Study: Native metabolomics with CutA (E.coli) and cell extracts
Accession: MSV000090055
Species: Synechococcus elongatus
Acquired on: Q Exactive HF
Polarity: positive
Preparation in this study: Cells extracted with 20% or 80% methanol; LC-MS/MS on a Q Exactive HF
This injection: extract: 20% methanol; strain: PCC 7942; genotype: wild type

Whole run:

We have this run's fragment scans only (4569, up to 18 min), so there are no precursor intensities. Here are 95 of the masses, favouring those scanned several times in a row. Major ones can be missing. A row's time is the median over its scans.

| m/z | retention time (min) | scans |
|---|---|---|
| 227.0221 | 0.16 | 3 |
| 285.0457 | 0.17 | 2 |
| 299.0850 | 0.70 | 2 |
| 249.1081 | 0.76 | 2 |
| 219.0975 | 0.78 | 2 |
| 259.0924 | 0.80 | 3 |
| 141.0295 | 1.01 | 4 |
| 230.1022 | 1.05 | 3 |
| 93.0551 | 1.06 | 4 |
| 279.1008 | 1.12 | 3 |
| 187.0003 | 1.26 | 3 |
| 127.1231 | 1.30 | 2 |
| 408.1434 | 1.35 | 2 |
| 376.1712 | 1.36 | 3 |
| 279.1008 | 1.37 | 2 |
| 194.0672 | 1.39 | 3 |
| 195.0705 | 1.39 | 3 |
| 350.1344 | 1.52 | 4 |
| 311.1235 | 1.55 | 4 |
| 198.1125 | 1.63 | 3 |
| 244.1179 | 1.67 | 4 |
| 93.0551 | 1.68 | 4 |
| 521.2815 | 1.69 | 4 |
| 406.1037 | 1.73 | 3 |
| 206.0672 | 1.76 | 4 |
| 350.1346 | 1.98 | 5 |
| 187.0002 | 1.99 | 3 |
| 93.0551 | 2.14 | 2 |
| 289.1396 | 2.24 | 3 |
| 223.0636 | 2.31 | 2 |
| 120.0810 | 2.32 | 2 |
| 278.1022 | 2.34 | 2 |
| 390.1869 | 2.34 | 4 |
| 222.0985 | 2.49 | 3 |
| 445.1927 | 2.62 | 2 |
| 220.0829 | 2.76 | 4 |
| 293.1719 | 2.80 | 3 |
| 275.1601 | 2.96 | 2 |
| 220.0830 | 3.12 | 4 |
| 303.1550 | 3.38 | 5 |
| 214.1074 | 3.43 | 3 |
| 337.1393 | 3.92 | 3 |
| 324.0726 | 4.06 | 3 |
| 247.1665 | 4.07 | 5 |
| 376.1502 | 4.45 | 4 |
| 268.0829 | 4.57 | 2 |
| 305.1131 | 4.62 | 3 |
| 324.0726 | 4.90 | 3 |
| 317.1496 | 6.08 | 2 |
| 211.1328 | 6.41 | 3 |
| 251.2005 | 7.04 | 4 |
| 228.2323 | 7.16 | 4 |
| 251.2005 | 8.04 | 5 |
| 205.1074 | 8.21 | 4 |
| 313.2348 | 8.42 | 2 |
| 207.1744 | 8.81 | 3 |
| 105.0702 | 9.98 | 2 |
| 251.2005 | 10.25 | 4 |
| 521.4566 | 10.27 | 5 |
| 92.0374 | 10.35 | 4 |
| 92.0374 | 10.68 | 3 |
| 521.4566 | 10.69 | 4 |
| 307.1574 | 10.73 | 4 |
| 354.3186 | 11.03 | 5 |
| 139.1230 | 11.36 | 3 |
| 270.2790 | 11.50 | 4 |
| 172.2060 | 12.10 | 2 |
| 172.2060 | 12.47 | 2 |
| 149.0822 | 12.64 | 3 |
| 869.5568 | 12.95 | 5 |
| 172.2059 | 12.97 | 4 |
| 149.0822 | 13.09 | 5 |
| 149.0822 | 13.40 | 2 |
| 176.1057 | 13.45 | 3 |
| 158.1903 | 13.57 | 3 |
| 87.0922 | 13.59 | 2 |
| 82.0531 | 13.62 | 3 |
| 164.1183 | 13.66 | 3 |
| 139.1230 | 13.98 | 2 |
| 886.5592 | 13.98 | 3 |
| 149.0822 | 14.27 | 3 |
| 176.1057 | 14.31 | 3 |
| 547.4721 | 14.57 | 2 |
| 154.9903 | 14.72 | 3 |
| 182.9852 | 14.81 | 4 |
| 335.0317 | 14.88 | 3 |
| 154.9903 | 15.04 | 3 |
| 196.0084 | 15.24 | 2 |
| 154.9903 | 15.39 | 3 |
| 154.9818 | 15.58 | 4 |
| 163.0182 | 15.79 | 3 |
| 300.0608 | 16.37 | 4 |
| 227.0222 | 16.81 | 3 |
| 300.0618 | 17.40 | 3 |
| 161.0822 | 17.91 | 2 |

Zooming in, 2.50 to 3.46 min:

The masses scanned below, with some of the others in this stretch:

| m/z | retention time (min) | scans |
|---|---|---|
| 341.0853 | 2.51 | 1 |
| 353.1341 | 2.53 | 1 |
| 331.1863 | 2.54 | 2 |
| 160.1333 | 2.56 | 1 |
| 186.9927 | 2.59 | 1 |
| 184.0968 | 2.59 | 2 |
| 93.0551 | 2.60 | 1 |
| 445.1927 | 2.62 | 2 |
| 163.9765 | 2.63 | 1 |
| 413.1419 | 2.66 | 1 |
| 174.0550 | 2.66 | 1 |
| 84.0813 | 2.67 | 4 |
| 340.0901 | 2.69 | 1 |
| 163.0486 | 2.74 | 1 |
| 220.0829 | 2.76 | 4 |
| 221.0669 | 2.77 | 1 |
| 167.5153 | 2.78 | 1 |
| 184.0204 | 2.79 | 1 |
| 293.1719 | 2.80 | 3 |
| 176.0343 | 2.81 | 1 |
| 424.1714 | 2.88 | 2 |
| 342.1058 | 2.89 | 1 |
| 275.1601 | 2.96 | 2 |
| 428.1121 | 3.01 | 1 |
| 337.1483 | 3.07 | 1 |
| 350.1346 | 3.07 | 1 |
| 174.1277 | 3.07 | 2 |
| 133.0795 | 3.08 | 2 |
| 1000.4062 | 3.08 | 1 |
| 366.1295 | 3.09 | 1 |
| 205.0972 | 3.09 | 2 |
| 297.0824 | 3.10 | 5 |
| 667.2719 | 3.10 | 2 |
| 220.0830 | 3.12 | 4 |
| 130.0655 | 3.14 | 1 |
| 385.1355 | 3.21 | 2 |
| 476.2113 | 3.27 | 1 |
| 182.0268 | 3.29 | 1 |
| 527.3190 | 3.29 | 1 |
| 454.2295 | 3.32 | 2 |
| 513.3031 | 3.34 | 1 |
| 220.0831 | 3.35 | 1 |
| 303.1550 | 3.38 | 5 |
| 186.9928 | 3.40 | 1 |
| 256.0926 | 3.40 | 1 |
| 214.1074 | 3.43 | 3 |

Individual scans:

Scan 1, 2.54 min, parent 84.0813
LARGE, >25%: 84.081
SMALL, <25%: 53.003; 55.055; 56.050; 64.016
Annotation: Tentative composition C5H10N+. Confidence 0.88.
Candidates for C5H9N [M+H]+, with the chance of each: 2-methyl-1-azabicyclo[1.1.1]pentane, CC1C2CN1C2: 0.10; 1,2,3,6-Tetrahydropyridine, C1=CCNCC1: 0.07; 2-Methylbutyronitrile, CCC(C)C#N: 0.05; other: 0.78
Annotated peaks: 55.055 C4H7+; 56.050 C3H6N+; 84.081 C5H10N+ precursor

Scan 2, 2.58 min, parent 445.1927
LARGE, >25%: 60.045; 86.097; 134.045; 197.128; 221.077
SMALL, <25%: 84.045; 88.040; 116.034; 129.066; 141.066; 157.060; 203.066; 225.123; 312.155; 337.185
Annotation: Likely formula C18H28N4O9 ([M+H]+, ion C18H29N4O9+). Confidence 0.99. Likely class: Polypeptides.
Candidates for C18H28N4O9 [M+H]+, with the chance of each: CC(C)CC(NC(=O)C1CCC(=O)N1)C(=O)NC(CO)C(=O)NC(CC(=O)O)C(=O)O (in silico): 0.17; CCC(C)C(NC(=O)C1CCC(=O)N1)C(=O)NC(CO)C(=O)NC(CC(=O)O)C(=O)O (in silico): 0.03; other: 0.80
Annotated peaks: 60.045 C2H6NO+; 84.045 C4H6NO+; 86.097 C5H12N+; 88.040 C3H6NO2+; 134.045 C4H8NO4+; 197.128 C10H17N2O2+; 203.066 C7H11N2O5+; 221.077 C7H13N2O6+; 225.123 C11H17N2O3+; 312.155 C14H22N3O5+

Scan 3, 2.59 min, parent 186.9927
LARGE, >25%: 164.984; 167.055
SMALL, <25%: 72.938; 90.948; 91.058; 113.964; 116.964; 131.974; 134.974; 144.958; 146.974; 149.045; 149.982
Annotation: Likely inorganic or metal-containing ion. Confidence 0.80.

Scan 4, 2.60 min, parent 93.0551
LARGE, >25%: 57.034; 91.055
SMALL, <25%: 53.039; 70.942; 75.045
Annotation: Neutral losses: 2 H2O to 57.034. Formula: undetermined. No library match.

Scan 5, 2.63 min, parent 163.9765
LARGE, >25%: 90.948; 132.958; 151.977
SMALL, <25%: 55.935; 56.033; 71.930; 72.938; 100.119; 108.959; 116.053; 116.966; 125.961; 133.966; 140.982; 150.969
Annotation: Likely inorganic or metal-containing ion. Confidence 0.80.

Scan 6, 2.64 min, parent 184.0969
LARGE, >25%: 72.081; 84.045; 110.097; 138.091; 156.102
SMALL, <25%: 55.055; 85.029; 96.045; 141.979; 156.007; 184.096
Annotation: Composition C9H14NO3+; not identified further. Confidence 1.00. Likely class: Carboxylic acids and derivatives.
Annotated peaks: 55.055 C4H7+; 72.081 C4H10N+; 84.045 C4H6NO+; 85.029 C4H5O2+; 96.045 C5H6NO+; 110.097 C7H12N+; 138.091 C8H12NO+; 156.102 C8H14NO2+; 184.096 C9H14NO3+ precursor

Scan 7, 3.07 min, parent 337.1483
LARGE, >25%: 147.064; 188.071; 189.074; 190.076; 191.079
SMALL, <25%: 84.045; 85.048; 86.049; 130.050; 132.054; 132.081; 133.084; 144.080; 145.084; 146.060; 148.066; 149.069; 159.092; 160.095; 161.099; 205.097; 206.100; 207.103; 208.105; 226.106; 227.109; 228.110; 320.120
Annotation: Low-mass fragments fit 159.092 C10H11N2+, 84.045 C4H6NO+. Possible markers: 84.045 (glutamate or glutamine fragment). Formula: undetermined. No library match.

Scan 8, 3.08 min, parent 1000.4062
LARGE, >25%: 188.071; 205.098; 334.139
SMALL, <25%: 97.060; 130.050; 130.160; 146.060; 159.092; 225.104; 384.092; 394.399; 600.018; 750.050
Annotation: Low-mass fragments fit 159.092 C10H11N2+, 130.050 C5H8NO3+. Formula: undetermined. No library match.

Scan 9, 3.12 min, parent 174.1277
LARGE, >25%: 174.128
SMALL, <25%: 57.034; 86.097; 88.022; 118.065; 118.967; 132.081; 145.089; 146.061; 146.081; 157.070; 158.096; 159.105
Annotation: Likely 2,2,4-Trimethyl-1,2-dihydroquinoline, CC1=CC(C)(C)Nc2ccccc21 (C12H15N, [M+H]+). Confidence 0.75.
Candidates for C12H15N [M+H]+, with the chance of each: 2,2,4-Trimethyl-1,2-dihydroquinoline, CC1=CC(C)(C)Nc2ccccc21: 0.75; other: 0.25
Annotated peaks: 86.097 C5H12N+; 118.065 C8H8N+; 132.081 C9H10N+; 145.089 C10H11N+•; 158.096 C11H12N+; 159.105 C11H13N+•; 174.128 C12H16N+ precursor

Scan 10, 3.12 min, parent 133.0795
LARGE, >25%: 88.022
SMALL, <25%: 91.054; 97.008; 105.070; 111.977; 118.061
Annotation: Tentatively Tetramethylthiourea, CN(C)C(=S)N(C)C (C5H12N2S, [M+H]+). Confidence 0.52. Likely class: Thioureas.
Candidates for C5H12N2S [M+H]+, with the chance of each: Tetramethylthiourea, CN(C)C(=S)N(C)C: 0.52; other: 0.48
Annotated peaks: 88.022 C3H6NS+

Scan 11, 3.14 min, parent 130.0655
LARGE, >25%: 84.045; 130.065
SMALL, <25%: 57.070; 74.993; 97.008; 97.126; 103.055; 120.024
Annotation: Tentative composition C9H8N+.

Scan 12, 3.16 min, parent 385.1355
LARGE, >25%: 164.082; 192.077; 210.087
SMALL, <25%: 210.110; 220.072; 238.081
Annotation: Likely formula C15H20N4O8 ([M+H]+, ion C15H21N4O8+). Confidence 0.82. Likely class: Carboxylic acids and derivatives.
Annotated peaks: 164.082 C8H10N3O+; 192.077 C9H10N3O2+; 210.087 C9H12N3O3+

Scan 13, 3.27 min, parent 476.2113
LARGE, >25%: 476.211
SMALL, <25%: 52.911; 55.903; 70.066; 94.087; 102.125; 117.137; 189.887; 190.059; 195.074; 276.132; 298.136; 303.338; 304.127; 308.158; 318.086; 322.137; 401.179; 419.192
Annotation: Likely formula C20H31N5O7 ([M+Na]+, ion C20H31N5NaO7+). Confidence 0.88. Likely class: Polypeptides.
Annotated peaks: 70.066 C4H8N+; 190.059 C7H9N3NaO2+; 195.074 C7H12N2NaO3+; 298.136 C8H20N5O7+; 304.127 C13H19N3NaO4+; 401.179 C18H26N4NaO5+; 419.192 C18H28N4NaO6+; 476.211 C20H31N5NaO7+ precursor

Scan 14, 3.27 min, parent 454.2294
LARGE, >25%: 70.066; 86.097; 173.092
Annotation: Elutes with scan 13, and together they fit one molecule, C20H31N5O7, as [M+Na]+ there and [M+H]+ here. The ion is then C20H32N5O7+.
Annotated peaks: 70.066 C4H8N+; 86.097 C5H12N+; 173.092 C7H13N2O3+

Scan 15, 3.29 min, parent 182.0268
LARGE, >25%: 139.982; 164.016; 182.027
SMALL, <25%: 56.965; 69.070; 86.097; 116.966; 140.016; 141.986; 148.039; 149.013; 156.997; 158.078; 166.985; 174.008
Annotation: Tentative composition C8H8NO2S+.

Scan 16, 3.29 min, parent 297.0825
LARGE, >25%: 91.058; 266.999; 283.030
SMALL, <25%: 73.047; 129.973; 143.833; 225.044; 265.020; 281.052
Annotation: Reads as iron adduct ion (FeC10H25O4S+). Confidence 0.68.

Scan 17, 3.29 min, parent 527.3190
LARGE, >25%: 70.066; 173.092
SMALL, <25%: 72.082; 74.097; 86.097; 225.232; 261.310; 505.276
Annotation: Low-mass fragments fit 173.092 C7H13N2O3+, 86.097 C5H12N+. Formula: undetermined. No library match.

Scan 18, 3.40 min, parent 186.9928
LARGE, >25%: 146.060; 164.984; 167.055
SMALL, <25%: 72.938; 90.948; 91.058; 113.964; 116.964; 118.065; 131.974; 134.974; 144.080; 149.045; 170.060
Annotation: Likely inorganic or metal-containing ion. Confidence 0.80.

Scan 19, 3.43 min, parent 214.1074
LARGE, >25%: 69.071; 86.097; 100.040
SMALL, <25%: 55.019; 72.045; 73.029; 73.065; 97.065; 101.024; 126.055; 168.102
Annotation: [M+H-H2O]+ of C10H17NO5; a weak lead is 2-(3-carboxypropanoylamino)-3-methylpentanoic acid, CCC(C)C(NC(=O)CCC(=O)O)C(=O)O or something close to it. Confidence 0.51. Likely class: Carboxylic acids and derivatives.
Annotated peaks: 69.071 C5H9+; 73.065 C4H9O+; 86.097 C5H12N+; 100.040 C4H6NO2+; 101.024 C4H5O3+; 126.055 C6H8NO2+; 168.102 C9H14NO2+

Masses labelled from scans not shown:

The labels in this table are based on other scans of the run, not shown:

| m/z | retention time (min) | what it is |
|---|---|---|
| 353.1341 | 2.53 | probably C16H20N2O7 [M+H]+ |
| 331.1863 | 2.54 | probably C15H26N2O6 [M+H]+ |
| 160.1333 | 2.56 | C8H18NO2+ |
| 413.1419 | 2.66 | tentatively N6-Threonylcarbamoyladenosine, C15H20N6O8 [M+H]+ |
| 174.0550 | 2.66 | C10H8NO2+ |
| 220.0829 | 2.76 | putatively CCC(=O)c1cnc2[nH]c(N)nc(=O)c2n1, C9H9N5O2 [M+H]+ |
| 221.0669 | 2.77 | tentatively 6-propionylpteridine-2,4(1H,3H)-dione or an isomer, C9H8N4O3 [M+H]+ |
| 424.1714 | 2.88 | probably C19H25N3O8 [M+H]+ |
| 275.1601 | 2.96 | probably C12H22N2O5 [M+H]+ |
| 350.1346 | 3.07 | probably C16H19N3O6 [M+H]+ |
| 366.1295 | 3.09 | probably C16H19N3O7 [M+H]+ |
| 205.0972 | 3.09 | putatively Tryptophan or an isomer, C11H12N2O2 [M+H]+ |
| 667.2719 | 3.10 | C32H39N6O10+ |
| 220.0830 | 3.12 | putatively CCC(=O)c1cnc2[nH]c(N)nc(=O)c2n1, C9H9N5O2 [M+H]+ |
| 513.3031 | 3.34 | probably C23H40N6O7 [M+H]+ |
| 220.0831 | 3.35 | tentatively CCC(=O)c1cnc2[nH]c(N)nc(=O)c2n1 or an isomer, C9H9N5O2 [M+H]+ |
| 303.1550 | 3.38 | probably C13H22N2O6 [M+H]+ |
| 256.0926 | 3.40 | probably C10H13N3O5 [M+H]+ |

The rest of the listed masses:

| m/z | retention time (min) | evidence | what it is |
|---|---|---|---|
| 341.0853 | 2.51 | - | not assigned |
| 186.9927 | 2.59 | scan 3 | probably an inorganic or metal-containing ion |
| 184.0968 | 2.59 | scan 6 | C9H14NO3+ |
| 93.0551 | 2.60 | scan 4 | not assigned |
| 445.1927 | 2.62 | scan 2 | probably C18H28N4O9 [M+H]+ |
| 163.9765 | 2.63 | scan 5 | probably an inorganic or metal-containing ion |
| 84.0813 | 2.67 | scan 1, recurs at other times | tentatively C5H10N+ (perhaps background, or a peak's tail) |
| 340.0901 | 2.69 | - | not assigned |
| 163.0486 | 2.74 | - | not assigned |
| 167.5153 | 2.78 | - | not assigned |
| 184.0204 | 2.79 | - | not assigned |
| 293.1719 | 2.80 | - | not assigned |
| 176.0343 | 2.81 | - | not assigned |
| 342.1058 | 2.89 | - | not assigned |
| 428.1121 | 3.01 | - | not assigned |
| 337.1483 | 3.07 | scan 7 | not assigned |
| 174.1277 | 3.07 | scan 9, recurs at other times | likely 2,2,4-Trimethyl-1,2-dihydroquinoline, C12H15N [M+H]+, usually a lab contaminant (perhaps background, or a peak's tail) |
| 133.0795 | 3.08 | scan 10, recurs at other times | tentatively Tetramethylthiourea, C5H12N2S [M+H]+, usually a lab contaminant (perhaps background, or a peak's tail) |
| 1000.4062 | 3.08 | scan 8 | not assigned |
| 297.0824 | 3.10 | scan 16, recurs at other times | probably an iron adduct ion (perhaps background, or a peak's tail) |
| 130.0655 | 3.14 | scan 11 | tentatively C9H8N+ |
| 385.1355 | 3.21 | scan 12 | probably C15H20N4O8 [M+H]+ |
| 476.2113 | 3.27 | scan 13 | probably C20H31N5O7 [M+Na]+ |
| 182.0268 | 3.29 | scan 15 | tentatively C8H8NO2S+ |
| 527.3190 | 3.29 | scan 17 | not assigned |
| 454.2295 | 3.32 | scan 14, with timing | probably [M+H]+ of the molecule that gives 476.2113 (C20H31N5O7) |
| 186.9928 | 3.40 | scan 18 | probably an inorganic or metal-containing ion |
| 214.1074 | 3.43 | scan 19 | tentatively 2-(3-carboxypropanoylamino)-3-methylpentanoic acid or an isomer, C10H17NO5 [M+H-H2O]+ |

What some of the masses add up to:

- At 3.27 min, 2 masses probably come from one molecule, C20H31N5O7: 476.2113 [M+Na]+ and 454.2295 [M+H]+.